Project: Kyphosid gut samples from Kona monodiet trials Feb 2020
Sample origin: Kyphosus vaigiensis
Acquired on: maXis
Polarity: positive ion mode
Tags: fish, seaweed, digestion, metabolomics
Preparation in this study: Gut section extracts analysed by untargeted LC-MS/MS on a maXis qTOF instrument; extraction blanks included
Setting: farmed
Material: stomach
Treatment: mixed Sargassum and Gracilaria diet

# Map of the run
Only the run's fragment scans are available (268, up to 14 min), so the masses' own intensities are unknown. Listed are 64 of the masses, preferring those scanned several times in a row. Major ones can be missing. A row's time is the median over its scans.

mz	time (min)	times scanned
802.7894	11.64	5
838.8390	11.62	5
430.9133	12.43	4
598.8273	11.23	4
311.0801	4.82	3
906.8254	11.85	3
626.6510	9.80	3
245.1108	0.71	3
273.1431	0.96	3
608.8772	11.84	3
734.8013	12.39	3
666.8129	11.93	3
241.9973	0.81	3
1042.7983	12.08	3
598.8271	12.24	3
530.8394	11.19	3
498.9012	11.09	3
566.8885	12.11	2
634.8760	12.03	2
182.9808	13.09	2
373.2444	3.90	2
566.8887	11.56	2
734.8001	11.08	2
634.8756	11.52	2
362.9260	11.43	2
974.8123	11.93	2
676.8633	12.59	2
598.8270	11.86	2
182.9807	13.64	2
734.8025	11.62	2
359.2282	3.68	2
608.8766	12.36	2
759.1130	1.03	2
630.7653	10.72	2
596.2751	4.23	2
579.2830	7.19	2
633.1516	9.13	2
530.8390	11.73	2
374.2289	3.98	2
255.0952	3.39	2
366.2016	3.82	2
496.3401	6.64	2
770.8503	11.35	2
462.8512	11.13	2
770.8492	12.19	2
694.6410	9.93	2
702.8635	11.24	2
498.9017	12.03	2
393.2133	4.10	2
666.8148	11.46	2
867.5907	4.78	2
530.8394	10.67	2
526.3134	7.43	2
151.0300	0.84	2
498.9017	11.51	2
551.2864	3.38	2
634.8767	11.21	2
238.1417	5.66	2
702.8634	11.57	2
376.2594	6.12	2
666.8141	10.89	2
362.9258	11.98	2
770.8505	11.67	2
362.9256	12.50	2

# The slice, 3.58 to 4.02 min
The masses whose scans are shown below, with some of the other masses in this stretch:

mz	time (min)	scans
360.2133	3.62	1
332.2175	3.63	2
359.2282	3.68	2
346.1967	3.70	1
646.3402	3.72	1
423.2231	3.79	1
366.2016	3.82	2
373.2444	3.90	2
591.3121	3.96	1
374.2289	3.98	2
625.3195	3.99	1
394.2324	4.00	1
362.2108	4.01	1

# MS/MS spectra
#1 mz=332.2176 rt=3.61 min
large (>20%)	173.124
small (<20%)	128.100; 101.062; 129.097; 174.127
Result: The ion is C15H30N3O5+. This scan alone may not settle the call. Some main peaks are unassigned, so the spectrum may be mixed.

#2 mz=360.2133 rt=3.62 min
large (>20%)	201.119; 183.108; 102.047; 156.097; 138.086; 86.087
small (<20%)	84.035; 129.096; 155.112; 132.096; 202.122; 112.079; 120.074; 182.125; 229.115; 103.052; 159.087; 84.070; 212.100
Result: The ion is C16H30N3O6+. This scan alone may not settle the call. Some main peaks are unassigned, so the spectrum may be mixed.

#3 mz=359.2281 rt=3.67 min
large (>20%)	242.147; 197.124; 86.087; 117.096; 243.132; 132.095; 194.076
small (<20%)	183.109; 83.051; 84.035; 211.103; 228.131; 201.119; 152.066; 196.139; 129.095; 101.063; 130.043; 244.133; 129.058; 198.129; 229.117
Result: Best ion formula, uncertain: C16H31N4O5+. This scan alone may not settle the call. Some main peaks are unassigned, so the spectrum may be mixed.

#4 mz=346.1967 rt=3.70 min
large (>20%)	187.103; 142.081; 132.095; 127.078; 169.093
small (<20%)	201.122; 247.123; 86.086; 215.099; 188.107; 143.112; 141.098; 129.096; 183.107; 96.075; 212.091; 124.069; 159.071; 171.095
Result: The ion is C15H28N3O6+. This scan alone may not settle the call. Some main peaks are unassigned, so the spectrum may be mixed.

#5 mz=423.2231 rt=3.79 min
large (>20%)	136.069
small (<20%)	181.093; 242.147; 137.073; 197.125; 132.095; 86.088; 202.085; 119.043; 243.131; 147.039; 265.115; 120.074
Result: The ion is C20H31N4O6+. This scan alone may not settle the call. Some main peaks are unassigned, so the spectrum may be mixed.

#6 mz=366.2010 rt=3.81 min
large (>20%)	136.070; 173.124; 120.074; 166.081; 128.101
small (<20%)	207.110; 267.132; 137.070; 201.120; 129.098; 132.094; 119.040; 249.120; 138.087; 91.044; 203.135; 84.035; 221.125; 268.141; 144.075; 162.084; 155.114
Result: Best ion formula, uncertain: C18H28N3O5+. This scan alone may not settle the call. Some main peaks are unassigned, so the spectrum may be mixed.

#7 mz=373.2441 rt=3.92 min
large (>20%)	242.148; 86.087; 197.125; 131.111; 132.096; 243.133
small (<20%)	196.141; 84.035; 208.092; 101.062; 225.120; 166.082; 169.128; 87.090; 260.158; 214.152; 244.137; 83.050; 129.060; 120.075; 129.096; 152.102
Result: The ion is C17H33N4O5+. This scan alone may not settle the call. Some main peaks are unassigned, so the spectrum may be mixed.

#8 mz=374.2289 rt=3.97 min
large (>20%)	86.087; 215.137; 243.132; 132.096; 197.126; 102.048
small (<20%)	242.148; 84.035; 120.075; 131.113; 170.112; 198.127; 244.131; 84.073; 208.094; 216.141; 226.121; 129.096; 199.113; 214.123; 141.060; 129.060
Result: The ion is C17H32N3O6+. This scan alone may not settle the call. Some main peaks are unassigned, so the spectrum may be mixed.

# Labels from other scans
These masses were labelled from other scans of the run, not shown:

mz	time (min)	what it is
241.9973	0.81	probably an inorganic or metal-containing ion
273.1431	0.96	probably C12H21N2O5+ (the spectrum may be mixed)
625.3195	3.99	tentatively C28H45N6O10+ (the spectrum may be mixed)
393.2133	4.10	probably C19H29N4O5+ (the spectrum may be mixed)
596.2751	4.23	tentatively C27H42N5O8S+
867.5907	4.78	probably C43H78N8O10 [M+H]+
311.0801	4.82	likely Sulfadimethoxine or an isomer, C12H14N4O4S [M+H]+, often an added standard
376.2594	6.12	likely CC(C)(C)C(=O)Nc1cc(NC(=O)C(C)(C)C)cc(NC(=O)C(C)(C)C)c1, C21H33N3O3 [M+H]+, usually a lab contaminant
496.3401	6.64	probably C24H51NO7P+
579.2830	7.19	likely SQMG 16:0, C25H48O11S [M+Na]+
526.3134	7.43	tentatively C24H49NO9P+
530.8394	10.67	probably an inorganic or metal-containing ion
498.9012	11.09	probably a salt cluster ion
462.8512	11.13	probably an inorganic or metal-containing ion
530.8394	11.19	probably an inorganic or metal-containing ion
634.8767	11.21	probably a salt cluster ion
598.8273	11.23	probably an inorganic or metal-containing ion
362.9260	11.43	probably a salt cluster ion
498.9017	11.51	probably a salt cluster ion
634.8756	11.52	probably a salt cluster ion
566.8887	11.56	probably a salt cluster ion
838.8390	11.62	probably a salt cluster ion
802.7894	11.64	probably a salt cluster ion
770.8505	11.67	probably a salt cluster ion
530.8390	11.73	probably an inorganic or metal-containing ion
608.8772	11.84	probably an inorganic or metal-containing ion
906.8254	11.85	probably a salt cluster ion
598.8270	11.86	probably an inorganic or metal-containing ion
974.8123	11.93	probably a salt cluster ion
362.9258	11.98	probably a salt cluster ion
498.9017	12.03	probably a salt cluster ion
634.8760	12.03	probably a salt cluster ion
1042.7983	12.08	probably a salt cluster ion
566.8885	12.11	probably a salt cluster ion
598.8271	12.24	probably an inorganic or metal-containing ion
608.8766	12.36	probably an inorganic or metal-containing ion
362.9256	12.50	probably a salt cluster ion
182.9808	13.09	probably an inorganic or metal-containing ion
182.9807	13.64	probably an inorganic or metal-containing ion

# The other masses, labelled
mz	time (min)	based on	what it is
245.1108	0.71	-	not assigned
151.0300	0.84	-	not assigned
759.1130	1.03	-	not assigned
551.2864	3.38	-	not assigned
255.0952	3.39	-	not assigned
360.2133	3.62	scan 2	probably C16H30N3O6+ (the spectrum may be mixed)
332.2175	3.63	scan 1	probably C15H30N3O5+ (the spectrum may be mixed)
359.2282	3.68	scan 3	tentatively C16H31N4O5+ (the spectrum may be mixed)
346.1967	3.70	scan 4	probably C15H28N3O6+ (the spectrum may be mixed)
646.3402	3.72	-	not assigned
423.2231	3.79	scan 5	probably C20H31N4O6+ (the spectrum may be mixed)
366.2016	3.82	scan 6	tentatively C18H28N3O5+ (the spectrum may be mixed)
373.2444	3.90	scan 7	probably C17H33N4O5+ (the spectrum may be mixed)
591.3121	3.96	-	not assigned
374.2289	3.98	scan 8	probably C17H32N3O6+ (the spectrum may be mixed)
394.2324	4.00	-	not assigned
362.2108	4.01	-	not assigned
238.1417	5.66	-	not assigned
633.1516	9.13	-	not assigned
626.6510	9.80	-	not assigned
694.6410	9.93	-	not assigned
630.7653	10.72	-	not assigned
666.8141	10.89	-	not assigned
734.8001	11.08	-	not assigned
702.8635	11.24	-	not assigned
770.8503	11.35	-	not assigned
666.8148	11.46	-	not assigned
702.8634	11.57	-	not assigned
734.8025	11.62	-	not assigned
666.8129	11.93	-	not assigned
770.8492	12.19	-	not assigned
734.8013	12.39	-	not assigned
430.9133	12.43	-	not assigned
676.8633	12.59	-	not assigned